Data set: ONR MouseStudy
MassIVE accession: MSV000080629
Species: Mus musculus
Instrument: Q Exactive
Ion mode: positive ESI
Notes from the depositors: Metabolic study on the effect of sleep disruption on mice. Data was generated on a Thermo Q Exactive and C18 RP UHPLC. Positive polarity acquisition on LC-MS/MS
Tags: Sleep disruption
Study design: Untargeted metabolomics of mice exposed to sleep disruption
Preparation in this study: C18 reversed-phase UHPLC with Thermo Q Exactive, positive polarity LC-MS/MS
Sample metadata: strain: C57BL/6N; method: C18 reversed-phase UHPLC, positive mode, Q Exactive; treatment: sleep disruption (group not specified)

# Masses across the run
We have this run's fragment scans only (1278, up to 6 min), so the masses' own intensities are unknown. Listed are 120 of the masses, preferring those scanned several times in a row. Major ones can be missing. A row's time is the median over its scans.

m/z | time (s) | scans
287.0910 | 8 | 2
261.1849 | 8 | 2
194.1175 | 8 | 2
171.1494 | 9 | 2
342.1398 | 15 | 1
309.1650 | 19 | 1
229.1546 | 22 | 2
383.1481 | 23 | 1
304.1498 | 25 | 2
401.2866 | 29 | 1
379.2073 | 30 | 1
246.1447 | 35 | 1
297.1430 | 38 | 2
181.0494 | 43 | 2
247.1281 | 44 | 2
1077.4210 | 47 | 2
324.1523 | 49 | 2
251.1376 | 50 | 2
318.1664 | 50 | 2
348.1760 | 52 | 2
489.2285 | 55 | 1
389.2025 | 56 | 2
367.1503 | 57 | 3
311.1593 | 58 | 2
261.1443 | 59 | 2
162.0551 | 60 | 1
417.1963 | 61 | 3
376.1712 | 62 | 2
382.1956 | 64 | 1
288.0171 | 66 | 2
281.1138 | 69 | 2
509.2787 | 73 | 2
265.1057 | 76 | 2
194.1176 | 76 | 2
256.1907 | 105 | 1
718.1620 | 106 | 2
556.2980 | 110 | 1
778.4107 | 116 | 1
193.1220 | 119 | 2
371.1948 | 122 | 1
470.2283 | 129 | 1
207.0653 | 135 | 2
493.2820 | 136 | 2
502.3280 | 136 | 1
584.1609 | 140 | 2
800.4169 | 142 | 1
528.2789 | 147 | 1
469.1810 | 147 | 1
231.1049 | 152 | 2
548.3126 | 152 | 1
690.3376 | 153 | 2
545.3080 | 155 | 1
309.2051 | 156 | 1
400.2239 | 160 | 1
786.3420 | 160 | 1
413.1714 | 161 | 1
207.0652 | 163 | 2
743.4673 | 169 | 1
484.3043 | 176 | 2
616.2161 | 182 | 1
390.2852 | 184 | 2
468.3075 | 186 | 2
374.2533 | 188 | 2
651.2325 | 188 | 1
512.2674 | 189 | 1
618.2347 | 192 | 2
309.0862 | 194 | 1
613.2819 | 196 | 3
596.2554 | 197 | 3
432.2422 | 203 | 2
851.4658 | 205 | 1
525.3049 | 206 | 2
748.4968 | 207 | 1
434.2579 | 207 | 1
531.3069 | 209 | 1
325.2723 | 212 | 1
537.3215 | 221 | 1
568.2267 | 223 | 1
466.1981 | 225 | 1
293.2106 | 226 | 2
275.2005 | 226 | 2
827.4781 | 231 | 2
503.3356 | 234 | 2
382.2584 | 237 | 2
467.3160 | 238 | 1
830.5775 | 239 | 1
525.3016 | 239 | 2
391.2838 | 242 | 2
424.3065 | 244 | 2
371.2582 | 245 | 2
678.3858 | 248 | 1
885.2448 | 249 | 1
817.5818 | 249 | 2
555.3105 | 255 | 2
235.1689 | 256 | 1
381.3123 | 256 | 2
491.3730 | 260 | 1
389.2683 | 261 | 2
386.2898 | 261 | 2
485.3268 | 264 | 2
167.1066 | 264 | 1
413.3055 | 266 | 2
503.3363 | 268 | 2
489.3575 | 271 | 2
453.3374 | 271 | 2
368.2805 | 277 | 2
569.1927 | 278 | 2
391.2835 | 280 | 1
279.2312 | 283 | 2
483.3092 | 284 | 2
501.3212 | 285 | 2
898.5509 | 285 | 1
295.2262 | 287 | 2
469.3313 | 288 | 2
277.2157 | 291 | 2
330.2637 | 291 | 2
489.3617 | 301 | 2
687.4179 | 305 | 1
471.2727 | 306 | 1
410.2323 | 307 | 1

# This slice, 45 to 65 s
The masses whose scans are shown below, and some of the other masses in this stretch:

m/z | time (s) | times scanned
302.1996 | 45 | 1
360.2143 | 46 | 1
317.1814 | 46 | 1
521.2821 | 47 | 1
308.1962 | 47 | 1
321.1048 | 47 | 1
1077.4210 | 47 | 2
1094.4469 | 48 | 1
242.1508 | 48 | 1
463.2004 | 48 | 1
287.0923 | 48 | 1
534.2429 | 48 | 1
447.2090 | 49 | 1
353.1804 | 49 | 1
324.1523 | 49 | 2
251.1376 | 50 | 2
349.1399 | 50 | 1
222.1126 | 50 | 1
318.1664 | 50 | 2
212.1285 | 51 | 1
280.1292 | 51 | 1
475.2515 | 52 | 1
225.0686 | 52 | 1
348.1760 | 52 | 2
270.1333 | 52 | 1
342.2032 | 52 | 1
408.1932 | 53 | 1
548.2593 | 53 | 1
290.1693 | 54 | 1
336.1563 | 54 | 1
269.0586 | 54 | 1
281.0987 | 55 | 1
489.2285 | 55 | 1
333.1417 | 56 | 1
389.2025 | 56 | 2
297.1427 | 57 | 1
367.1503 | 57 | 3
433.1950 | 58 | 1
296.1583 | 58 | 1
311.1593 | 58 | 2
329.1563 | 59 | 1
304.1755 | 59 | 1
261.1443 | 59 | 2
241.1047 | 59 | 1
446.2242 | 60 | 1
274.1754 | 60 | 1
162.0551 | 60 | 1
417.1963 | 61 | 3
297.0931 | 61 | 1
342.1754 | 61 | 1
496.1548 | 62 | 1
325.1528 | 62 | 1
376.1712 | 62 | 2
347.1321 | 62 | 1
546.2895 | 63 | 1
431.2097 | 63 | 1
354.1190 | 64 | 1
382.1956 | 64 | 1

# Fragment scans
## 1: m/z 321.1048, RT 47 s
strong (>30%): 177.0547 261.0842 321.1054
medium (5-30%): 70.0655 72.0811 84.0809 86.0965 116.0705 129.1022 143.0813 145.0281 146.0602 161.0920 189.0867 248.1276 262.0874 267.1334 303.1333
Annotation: Tentative composition C13H18N2NaO6+. This ion alone may not settle the call. Estimated probability 0.70.
Fragment ions: 70.0655 C4H8N+; 72.0811 C4H10N+; 84.0809 C5H10N+; 86.0965 C5H12N+; 116.0705 C5H10NO2+; 129.1022 C6H13N2O+ loss of C7H5NaO5; 143.0813 C6H11N2O2+ loss of C7H7NaO4; 145.0281 C9H5O2+; 146.0602 C9H8NO+ loss of C4H10NNaO5; 161.0920 C6H13N2O3+ loss of C7H5NaO3; 177.0547 C10H9O3+ loss of C3H9N2NaO3; 189.0867 C7H13N2O4+ loss of C6H5NaO2; 261.0842 C11H14N2NaO4+ loss of C2H4O2; 321.1054 C13H18N2NaO6+ (precursor)

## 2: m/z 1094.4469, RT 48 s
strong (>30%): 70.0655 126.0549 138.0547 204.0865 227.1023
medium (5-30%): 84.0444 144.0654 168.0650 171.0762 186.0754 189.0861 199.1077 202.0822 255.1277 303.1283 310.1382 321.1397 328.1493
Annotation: Low-mass fragments fit 171.0762 C7H11N2O3+, 144.0654 C6H10NO3+, 84.0444 C4H6NO+, 70.0655 C4H8N+.

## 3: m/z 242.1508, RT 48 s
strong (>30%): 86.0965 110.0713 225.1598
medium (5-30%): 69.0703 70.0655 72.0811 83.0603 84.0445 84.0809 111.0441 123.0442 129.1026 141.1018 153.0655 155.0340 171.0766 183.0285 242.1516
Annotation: Tentative composition C11H20N3O3+. Estimated probability 0.88. Likely class: Carboxylic acids and derivatives. This scan alone may not settle the call.
Ranked candidates for C11H19N3O3 [M+H]+: CC(C)CC1NC(=O)C(CCC(N)=O)NC1=O (0.12); none of these (0.88)
Fragment ions: 69.0703 C5H9+ loss of C6H11N3O3; 70.0655 C4H8N+ loss of C7H12N2O3; 72.0811 C4H10N+ loss of C7H10N2O3; 83.0603 C4H7N2+ loss of C7H13NO3; 84.0445 C4H6NO+ loss of C7H14N2O2; 84.0809 C5H10N+ loss of C6H10N2O3; 86.0965 C5H12N+ loss of C6H8N2O3; 110.0713 C5H8N3+ loss of C6H12O3; 111.0441 C6H7O2+ loss of C5H13N3O; 123.0442 C7H7O2+ loss of C4H13N3O; 129.1026 C6H13N2O+ loss of C5H7NO2; 141.1018 C7H13N2O+ loss of C4H7NO2; 153.0655 C7H9N2O2+ loss of C4H11NO; 171.0766 C7H11N2O3+ loss of C4H9N; 242.1516 C11H20N3O3+ (precursor)

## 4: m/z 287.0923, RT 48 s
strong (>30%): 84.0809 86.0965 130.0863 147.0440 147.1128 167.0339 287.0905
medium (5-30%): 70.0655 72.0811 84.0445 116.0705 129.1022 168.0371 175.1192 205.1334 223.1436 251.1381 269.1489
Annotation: Low-mass fragments fit 147.1128 C6H15N2O2+, 116.0705 C5H10NO2+, 86.0965 C5H12N+, 84.0809 C5H10N+, 84.0445 C4H6NO+, 72.0811 C4H10N+, 70.0655 C4H8N+.

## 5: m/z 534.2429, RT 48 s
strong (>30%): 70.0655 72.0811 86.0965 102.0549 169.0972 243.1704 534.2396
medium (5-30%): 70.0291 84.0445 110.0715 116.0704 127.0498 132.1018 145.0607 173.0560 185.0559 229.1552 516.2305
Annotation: Likely formula C21H35N5O11 ([M+H]+, ion C21H36N5O11+). Estimated probability 0.89. Likely class: Polypeptides. This scan alone may not settle the call.
Fragment ions: 70.0291 C3H4NO+; 70.0655 C4H8N+; 72.0811 C4H10N+; 84.0445 C4H6NO+; 86.0965 C5H12N+; 102.0549 C4H8NO2+; 110.0715 C5H8N3+; 116.0704 C5H10NO2+; 127.0498 C5H7N2O2+; 132.1018 C6H14NO2+; 145.0607 C5H9N2O3+; 169.0972 C8H13N2O2+; 173.0560 C6H9N2O4+; 185.0559 C7H9N2O4+; 229.1552 C11H21N2O3+; 243.1704 C12H23N2O3+; 516.2305 C21H34N5O10+ loss of H2O; 534.2396 C21H36N5O11+ (precursor)

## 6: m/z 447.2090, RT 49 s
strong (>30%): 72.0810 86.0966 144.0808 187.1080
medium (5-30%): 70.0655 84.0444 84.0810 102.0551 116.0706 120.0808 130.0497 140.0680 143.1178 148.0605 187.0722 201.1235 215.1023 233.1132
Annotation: Likely formula C18H30N4O9 ([M+H]+, ion C18H31N4O9+). This scan alone may not settle the call. Estimated probability 0.74.
Fragment ions: 70.0655 C4H8N+; 72.0810 C4H10N+; 84.0444 C4H6NO+; 84.0810 C5H10N+; 86.0966 C5H12N+; 102.0551 C4H8NO2+; 116.0706 C5H10NO2+; 120.0808 C8H10N+; 130.0497 C5H8NO3+; 143.1178 C7H15N2O+; 144.0808 C10H10N+; 148.0605 C5H10NO4+; 187.0722 C7H11N2O4+; 187.1080 C8H15N2O3+; 201.1235 C9H17N2O3+; 215.1023 C9H15N2O4+; 233.1132 C9H17N2O5+

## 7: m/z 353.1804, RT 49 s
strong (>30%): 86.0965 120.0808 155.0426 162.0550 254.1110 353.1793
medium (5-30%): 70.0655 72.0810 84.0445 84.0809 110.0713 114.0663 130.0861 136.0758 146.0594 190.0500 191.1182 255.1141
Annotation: Tentatively Asn-Val-Val, CC(C)C(NC(=O)C(NC(=O)C(N)CC(N)=O)C(C)C)C(=O)O or a related isomer (C14H26N4O5, [M+Na]+). This ion alone may not settle the call. Estimated probability 0.51.
Fragment ions: 70.0655 C4H8N+; 72.0810 C4H10N+; 84.0445 C4H6NO+; 84.0809 C5H10N+; 86.0965 C5H12N+; 110.0713 C5H8N3+; 114.0663 C4H8N3O+; 120.0808 C8H10N+; 130.0861 C6H12NO2+; 136.0758 C8H10NO+; 146.0594 C9H8NO+; 155.0426 C4H8N2NaO3+ loss of C10H18N2O2; 162.0550 C9H8NO2+; 190.0500 C10H8NO3+; 191.1182 C11H15N2O+; 254.1110 C9H17N3NaO4+ loss of C5H9NO; 353.1793 C14H26N4NaO5+ (precursor)

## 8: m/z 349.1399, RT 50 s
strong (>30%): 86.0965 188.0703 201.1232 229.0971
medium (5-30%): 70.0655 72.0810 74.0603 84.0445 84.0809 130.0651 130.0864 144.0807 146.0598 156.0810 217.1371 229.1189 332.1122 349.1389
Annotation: Likely formula C17H20N2O6 ([M+H]+, ion C17H21N2O6+). Estimated probability 0.77. Likely class: Carboxylic acids and derivatives.
Ranked candidates for C17H20N2O6 [M+H]+: O=C(O)CCCC(NC(Cc1c[nH]c2ccccc12)C(=O)O)C(=O)O (0.30); CC(=O)OC(C)C(NC(Cc1c[nH]c2ccccc12)C(=O)O)C(=O)O (0.04); none of these (0.66)
Fragment ions: 70.0655 C4H8N+; 72.0810 C4H10N+; 74.0603 C3H8NO+; 84.0445 C4H6NO+; 84.0809 C5H10N+; 86.0965 C5H12N+; 130.0651 C9H8N+; 130.0864 C6H12NO2+; 144.0807 C10H10N+; 146.0598 C9H8NO+; 156.0810 C11H10N+ loss of C6H11NO6; 188.0703 C11H10NO2+ loss of C6H11NO4; 201.1232 C9H17N2O3+ loss of C8H4O3; 229.0971 C13H13N2O2+ loss of C4H8O4; 229.1189 C10H17N2O4+ loss of C7H4O2; 332.1122 C17H18NO6+ loss of NH3; 349.1389 C17H21N2O6+ (precursor)

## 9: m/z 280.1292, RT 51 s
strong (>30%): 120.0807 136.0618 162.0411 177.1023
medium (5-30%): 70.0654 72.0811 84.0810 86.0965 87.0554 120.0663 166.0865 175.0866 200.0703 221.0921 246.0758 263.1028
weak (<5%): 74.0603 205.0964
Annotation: Composition C13H18N3O4+; not identified further.

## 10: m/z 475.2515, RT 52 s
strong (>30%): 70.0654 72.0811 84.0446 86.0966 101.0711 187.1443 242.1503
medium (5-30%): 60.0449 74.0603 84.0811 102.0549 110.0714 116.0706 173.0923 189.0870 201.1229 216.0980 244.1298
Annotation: Tentative composition C19H35N6O8+. This scan alone may not settle the call. Estimated probability 0.72.
Fragment ions: 60.0449 C2H6NO+; 70.0654 C4H8N+; 72.0811 C4H10N+; 74.0603 C3H8NO+; 84.0446 C4H6NO+; 84.0811 C5H10N+; 86.0966 C5H12N+; 101.0711 C4H9N2O+; 102.0549 C4H8NO2+; 110.0714 C5H8N3+; 116.0706 C5H10NO2+; 173.0923 C7H13N2O3+; 187.1443 C9H19N2O2+; 189.0870 C7H13N2O4+; 201.1229 C9H17N2O3+; 216.0980 C8H14N3O4+; 242.1503 C11H20N3O3+; 244.1298 C10H18N3O4+

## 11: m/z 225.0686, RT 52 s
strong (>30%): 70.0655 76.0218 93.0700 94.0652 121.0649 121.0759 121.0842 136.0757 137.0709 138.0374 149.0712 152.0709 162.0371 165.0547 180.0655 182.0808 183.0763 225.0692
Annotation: Likely formula C10H12N2O2S ([M+H]+, ion C10H13N2O2S+). This scan alone may not settle the call. Estimated probability 0.72.
Fragment ions: 70.0655 C4H8N+ loss of C6H5NO2S; 76.0218 C2H6NS+ loss of C8H7NO2; 93.0700 C7H9+ loss of C3H4N2O2S; 94.0652 C6H8N+ loss of C4H5NO2S; 121.0649 C8H9O+ loss of C2H4N2OS; 121.0759 C7H9N2+ loss of C3H4O2S; 136.0757 C8H10NO+ loss of C2H3NOS; 137.0709 C7H9N2O+ loss of C3H4OS; 138.0374 C7H8NS+ loss of C3H5NO2; 149.0712 C8H9N2O+ loss of C2H4OS; 152.0709 C8H10NO2+ loss of C2H3NS; 162.0371 C9H8NS+ loss of CH5NO2; 225.0692 C10H13N2O2S+ (precursor)

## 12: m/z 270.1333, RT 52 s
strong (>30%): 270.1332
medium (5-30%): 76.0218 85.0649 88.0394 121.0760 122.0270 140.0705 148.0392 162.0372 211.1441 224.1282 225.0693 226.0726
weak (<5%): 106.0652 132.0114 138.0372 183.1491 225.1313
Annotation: Tentative composition C13H20NO5+. This scan alone may not settle the call. Estimated probability 0.80.
Fragment ions: 85.0649 C5H9O+ loss of C8H11NO4; 88.0394 C3H6NO2+ loss of C10H14O3; 106.0652 C7H8N+ loss of C6H12O5; 140.0705 C7H10NO2+ loss of C6H10O3; 148.0392 C8H6NO2+; 224.1282 C12H18NO3+ loss of CH2O2; 270.1332 C13H20NO5+ (precursor)

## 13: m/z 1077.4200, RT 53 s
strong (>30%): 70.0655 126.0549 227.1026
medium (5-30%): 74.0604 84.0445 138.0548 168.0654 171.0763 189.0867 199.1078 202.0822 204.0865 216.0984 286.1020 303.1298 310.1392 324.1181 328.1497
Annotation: Low-mass fragments fit 171.0763 C7H11N2O3+, 84.0445 C4H6NO+, 74.0604 C3H8NO+, 70.0655 C4H8N+.

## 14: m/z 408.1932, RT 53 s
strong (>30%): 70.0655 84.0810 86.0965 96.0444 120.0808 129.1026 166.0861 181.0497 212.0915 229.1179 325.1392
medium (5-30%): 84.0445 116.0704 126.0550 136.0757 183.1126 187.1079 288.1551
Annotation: Low-mass fragments fit 129.1026 C6H13N2O+, 120.0808 C8H10N+, 116.0704 C5H10NO2+, 86.0965 C5H12N+, 84.0810 C5H10N+, 84.0445 C4H6NO+, 70.0655 C4H8N+.

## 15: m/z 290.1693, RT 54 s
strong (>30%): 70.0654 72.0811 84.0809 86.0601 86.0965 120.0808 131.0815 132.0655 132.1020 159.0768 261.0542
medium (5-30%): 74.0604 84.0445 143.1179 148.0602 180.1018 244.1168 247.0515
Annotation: Tentative composition C12H24N3O5+. This scan alone may not settle the call. Estimated probability 0.71.
Fragment ions: 70.0654 C4H8N+; 72.0811 C4H10N+; 74.0604 C3H8NO+; 84.0445 C4H6NO+; 84.0809 C5H10N+; 86.0601 C4H8NO+; 86.0965 C5H12N+; 120.0808 C8H10N+; 131.0815 C5H11N2O2+ loss of C7H13NO3; 132.0655 C5H10NO3+ loss of C7H14N2O2; 132.1020 C6H14NO2+ loss of C6H10N2O3; 143.1179 C7H15N2O+ loss of C5H9NO4; 148.0602 C5H10NO4+ loss of C7H14N2O; 159.0768 C6H11N2O3+ loss of C6H13NO2; 180.1018 C10H14NO2+; 244.1168 C11H18NO5+ loss of CH6N2

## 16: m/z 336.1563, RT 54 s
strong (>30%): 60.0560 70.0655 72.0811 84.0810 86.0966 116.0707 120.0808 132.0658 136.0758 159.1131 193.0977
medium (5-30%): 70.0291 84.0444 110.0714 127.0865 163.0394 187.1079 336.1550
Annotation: Likely formula C16H21N3O5 ([M+H]+, ion C16H22N3O5+). Estimated probability 0.81.
Ranked candidates for C16H21N3O5 [M+H]+: Gly-Tyr-Pro, NCC(=O)NC(Cc1ccc(O)cc1)C(=O)N1CCCC1C(=O)O (0.14); none of these (0.86)
Fragment ions: 70.0291 C3H4NO+; 70.0655 C4H8N+; 72.0811 C4H10N+; 84.0444 C4H6NO+; 84.0810 C5H10N+; 86.0966 C5H12N+; 110.0714 C5H8N3+; 116.0707 C5H10NO2+; 120.0808 C8H10N+; 127.0865 C6H11N2O+; 132.0658 C5H10NO3+; 136.0758 C8H10NO+; 159.1131 C7H15N2O2+ loss of C9H7NO3; 163.0394 C9H7O3+ loss of C7H15N3O2; 187.1079 C8H15N2O3+ loss of C8H7NO2; 193.0977 C10H13N2O2+ loss of C6H9NO3; 336.1550 C16H22N3O5+ (precursor)

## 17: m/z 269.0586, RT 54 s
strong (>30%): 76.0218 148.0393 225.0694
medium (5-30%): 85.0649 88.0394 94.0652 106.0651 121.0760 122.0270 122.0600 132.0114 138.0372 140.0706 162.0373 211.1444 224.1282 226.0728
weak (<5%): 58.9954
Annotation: Likely formula C11H12N2O4S ([M+H]+, ion C11H13N2O4S+). Estimated probability 0.90. Likely class: Carboxylic acids and derivatives.
Fragment ions: 58.9954 C2H3S+; 76.0218 C2H6NS+ loss of C9H7NO4; 85.0649 C5H9O+ loss of C6H4N2O3S; 88.0394 C3H6NO2+ loss of C8H7NO2S; 94.0652 C6H8N+ loss of C5H5NO4S; 106.0651 C7H8N+ loss of C4H5NO4S; 121.0760 C7H9N2+ loss of C4H4O4S; 122.0270 C3H8NO2S+ loss of C8H5NO2; 122.0600 C7H8NO+ loss of C4H5NO3S; 132.0114 C4H6NO2S+ loss of C7H7NO2; 138.0372 C7H8NS+ loss of C4H5NO4; 140.0706 C7H10NO2+ loss of C4H3NO2S; 148.0393 C8H6NO2+ loss of C3H7NO2S; 162.0373 C9H8NS+ loss of C2H5NO4; 225.0694 C10H13N2O2S+ loss of CO2

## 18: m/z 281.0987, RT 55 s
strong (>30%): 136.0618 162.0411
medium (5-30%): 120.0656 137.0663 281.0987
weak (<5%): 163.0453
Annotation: Tentatively 3-hydroxy-2-(7H-purin-6-ylcarbamoylamino)butanoic acid, CC(O)C(NC(=O)Nc1ncnc2nc[nH]c12)C(=O)O (C10H12N6O4, [M+H]+). Estimated probability 0.66.
Ranked candidates for C10H12N6O4 [M+H]+: 3-hydroxy-2-(7H-purin-6-ylcarbamoylamino)butanoic acid, CC(O)C(NC(=O)Nc1ncnc2nc[nH]c12)C(=O)O (0.66); none of these (0.34)
Fragment ions: 120.0656 C4H10NO3+ loss of C6H3N5O; 136.0618 C5H6N5+ loss of C5H7NO4; 162.0411 C6H4N5O+ loss of C4H9NO3; 281.0987 C10H13N6O4+ (precursor)

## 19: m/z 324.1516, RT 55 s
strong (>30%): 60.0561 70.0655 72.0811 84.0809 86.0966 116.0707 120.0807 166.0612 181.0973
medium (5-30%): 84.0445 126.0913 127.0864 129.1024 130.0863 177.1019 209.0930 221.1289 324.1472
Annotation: Low-mass fragments fit 120.0807 C8H10N+, 116.0707 C5H10NO2+, 86.0966 C5H12N+, 84.0809 C5H10N+, 84.0445 C4H6NO+, 72.0811 C4H10N+, 70.0655 C4H8N+.

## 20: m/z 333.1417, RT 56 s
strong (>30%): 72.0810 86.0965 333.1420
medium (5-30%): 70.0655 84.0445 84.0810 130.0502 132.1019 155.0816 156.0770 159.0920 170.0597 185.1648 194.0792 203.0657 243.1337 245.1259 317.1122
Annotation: Tentative composition C15H22N2NaO5+. This ion alone may not settle the call. Estimated probability 0.70.
Fragment ions: 70.0655 C4H8N+; 72.0810 C4H10N+; 84.0445 C4H6NO+; 84.0810 C5H10N+; 86.0965 C5H12N+; 130.0502 C5H8NO3+; 132.1019 C6H14NO2+; 155.0816 C7H11N2O2+ loss of C8H11NaO3; 159.0920 C10H11N2+ loss of C5H11NaO5; 170.0597 C11H8NO+; 194.0792 C8H13NNaO3+ loss of C7H9NO2; 203.0657 C7H11N2O5+ loss of C8H11Na; 243.1337 C11H19N2O4+ loss of C4H3NaO; 245.1259 C12H18N2NaO2+ loss of C3H4O3; 317.1122 C14H18N2NaO5+ loss of CH4; 333.1420 C15H22N2NaO5+ (precursor)

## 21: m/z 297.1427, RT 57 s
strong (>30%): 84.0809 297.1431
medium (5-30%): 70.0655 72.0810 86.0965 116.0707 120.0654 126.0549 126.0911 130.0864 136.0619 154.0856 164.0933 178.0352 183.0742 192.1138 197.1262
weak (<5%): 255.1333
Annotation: Likely formula C14H20N2O5 ([M+H]+, ion C14H21N2O5+). This scan alone may not settle the call. Estimated probability 0.77.
Ranked candidates: CC(=O)NC(CCCCn1cc(O)c(=O)cc1C)C(=O)O as [M+H]+ (in silico) (0.04); CC(=O)NC(CCCCn1ccc(=O)c(O)c1C)C(=O)O as [M+H]+ (in silico) (0.03); CC(=O)NC(CCCC[n+]1cc(O)cc(CO)c1)C(=O)O as [M]+ (0.03); none of these (0.90)
Fragment ions: 70.0655 C4H8N+; 72.0810 C4H10N+; 84.0809 C5H10N+; 86.0965 C5H12N+; 116.0707 C5H10NO2+ loss of C9H11NO3; 120.0654 C4H10NO3+ loss of C10H11NO2; 126.0549 C6H8NO2+ loss of C8H13NO3; 126.0911 C7H12NO+ loss of C7H9NO4; 130.0864 C6H12NO2+ loss of C8H9NO3; 154.0856 C8H12NO2+ loss of C6H9NO3; 192.1138 C12H16O2+•; 255.1333 C12H19N2O4+ loss of C2H2O; 297.1431 C14H21N2O5+ (precursor)

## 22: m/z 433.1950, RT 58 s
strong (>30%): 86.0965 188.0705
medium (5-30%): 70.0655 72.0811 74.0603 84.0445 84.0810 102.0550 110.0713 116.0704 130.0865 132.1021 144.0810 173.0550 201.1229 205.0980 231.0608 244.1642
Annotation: Tentative composition C17H29N4O9+. Estimated probability 0.54.
Fragment ions: 70.0655 C4H8N+; 72.0811 C4H10N+; 74.0603 C3H8NO+; 84.0445 C4H6NO+; 84.0810 C5H10N+; 86.0965 C5H12N+; 102.0550 C4H8NO2+; 110.0713 C5H8N3+; 116.0704 C5H10NO2+; 130.0865 C6H12NO2+; 132.1021 C6H14NO2+; 144.0810 C10H10N+; 173.0550 C6H9N2O4+; 188.0705 C11H10NO2+; 201.1229 C9H17N2O3+; 205.0980 C11H13N2O2+; 231.0608 C8H11N2O6+; 244.1642 C11H22N3O3+ loss of C6H7NO6

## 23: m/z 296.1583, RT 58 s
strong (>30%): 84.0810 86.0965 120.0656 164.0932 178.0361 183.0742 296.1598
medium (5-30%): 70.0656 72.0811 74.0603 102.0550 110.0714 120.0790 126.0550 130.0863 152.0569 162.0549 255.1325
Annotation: Tentative composition C14H22N3O4+. This scan alone may not settle the call. Estimated probability 0.51.
Fragment ions: 70.0656 C4H8N+; 72.0811 C4H10N+; 74.0603 C3H8NO+; 84.0810 C5H10N+; 86.0965 C5H12N+; 102.0550 C4H8NO2+ loss of C10H14N2O2; 110.0714 C5H8N3+ loss of C9H14O4; 120.0656 C4H10NO3+ loss of C10H12N2O; 126.0550 C6H8NO2+ loss of C8H14N2O2; 130.0863 C6H12NO2+ loss of C8H10N2O2; 162.0549 C9H8NO2+ loss of C5H14N2O2; 255.1325 C12H19N2O4+ loss of C2H3N; 296.1598 C14H22N3O4+ (precursor)

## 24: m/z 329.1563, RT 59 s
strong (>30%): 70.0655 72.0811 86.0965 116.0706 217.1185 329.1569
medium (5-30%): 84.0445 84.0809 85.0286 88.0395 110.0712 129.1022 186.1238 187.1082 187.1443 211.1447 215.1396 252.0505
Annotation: Low-mass fragments fit 116.0706 C5H10NO2+, 88.0395 C3H6NO2+, 86.0965 C5H12N+, 85.0286 C4H5O2+, 84.0809 C5H10N+, 84.0445 C4H6NO+, 72.0811 C4H10N+, 70.0655 C4H8N+.

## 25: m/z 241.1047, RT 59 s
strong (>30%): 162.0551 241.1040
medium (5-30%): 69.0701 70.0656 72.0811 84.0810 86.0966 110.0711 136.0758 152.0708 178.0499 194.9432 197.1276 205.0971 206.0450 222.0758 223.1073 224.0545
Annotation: Low-mass fragments fit 86.0966 C5H12N+, 84.0810 C5H10N+, 72.0811 C4H10N+, 70.0656 C4H8N+, 69.0701 C5H9+.

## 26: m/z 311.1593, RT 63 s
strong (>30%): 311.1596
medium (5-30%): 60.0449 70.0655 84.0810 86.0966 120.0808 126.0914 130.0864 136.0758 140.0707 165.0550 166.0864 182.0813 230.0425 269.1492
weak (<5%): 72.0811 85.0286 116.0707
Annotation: Tentative composition C15H23N2O5+. Estimated probability 0.72.
Fragment ions: 60.0449 C2H6NO+; 70.0655 C4H8N+; 72.0811 C4H10N+; 84.0810 C5H10N+; 85.0286 C4H5O2+; 86.0966 C5H12N+; 116.0707 C5H10NO2+ loss of C10H13NO3; 120.0808 C8H10N+ loss of C7H13NO5; 126.0914 C7H12NO+ loss of C8H11NO4; 130.0864 C6H12NO2+ loss of C9H11NO3; 136.0758 C8H10NO+ loss of C7H13NO4; 140.0707 C7H10NO2+ loss of C8H13NO3; 165.0550 C9H9O3+ loss of C6H14N2O2; 166.0864 C9H12NO2+ loss of C6H11NO3; 182.0813 C9H12NO3+ loss of C6H11NO2; 269.1492 C13H21N2O4+ loss of C2H2O; 311.1596 C15H23N2O5+ (precursor)

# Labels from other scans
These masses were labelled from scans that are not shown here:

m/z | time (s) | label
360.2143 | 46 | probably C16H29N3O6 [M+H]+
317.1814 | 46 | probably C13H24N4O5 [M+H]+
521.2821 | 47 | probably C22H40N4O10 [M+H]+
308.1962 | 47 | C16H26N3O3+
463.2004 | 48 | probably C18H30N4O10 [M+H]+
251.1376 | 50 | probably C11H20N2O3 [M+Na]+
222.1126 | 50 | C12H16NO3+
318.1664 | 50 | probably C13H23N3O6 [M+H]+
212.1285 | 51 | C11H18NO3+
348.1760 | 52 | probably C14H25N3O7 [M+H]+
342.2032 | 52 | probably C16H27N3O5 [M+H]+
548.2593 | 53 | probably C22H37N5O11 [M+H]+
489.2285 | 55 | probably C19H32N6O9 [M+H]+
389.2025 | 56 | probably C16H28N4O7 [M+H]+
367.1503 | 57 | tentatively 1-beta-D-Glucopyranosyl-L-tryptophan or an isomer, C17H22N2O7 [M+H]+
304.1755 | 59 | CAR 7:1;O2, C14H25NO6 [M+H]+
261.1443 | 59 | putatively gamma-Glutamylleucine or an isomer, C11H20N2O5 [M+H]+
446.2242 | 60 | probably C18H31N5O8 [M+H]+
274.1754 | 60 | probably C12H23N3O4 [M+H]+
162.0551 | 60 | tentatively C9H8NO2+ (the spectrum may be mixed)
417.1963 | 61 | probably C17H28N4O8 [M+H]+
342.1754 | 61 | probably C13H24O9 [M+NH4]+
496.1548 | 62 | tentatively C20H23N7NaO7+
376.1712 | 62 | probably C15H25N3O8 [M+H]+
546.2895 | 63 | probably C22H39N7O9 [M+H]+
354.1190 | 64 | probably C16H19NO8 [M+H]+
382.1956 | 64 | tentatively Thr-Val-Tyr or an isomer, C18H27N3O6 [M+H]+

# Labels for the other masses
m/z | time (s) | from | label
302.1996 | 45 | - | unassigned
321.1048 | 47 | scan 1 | tentatively C13H18N2NaO6+
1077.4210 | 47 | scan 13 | unassigned
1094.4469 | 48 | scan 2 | unassigned
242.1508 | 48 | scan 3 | tentatively C11H20N3O3+
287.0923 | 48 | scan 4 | unassigned
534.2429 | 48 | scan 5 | probably C21H35N5O11 [M+H]+
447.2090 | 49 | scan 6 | probably C18H30N4O9 [M+H]+
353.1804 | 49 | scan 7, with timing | tentatively Asn-Val-Val or an isomer, C14H26N4O5 [M+Na]+, though it may just be [M+NH4]+ of the molecule that gives 336.1563 (C16H21N3O5)
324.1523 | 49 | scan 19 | unassigned
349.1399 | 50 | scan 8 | probably C17H20N2O6 [M+H]+
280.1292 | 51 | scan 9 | probably C13H18N3O4+
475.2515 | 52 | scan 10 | tentatively C19H35N6O8+
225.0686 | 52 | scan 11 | probably C10H12N2O2S [M+H]+
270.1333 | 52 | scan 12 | tentatively C13H20NO5+
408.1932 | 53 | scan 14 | unassigned
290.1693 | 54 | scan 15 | tentatively C12H24N3O5+
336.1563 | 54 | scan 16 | probably C16H21N3O5 [M+H]+
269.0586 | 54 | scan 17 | probably C11H12N2O4S [M+H]+
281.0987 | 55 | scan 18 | tentatively 3-hydroxy-2-(7H-purin-6-ylcarbamoylamino)butanoic acid, C10H12N6O4 [M+H]+
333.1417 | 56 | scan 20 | tentatively C15H22N2NaO5+
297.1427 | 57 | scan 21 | probably C14H20N2O5 [M+H]+
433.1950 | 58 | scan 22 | tentatively C17H29N4O9+
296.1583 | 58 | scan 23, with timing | tentatively C14H22N3O4+, though it may just be [M+Na]+ of the molecule that gives 274.1754 (C12H23N3O4)
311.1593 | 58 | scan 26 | tentatively C15H23N2O5+
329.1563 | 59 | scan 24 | unassigned
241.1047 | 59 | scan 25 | unassigned
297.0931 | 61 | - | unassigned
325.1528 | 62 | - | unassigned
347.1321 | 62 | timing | probably [M+Na]+ of the molecule that gives 342.1754 (C13H24O9)
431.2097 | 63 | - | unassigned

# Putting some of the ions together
- At 61 s, 2 masses probably come from one molecule, C13H24O9: 342.1754 [M+NH4]+ and 347.1321 [M+Na]+.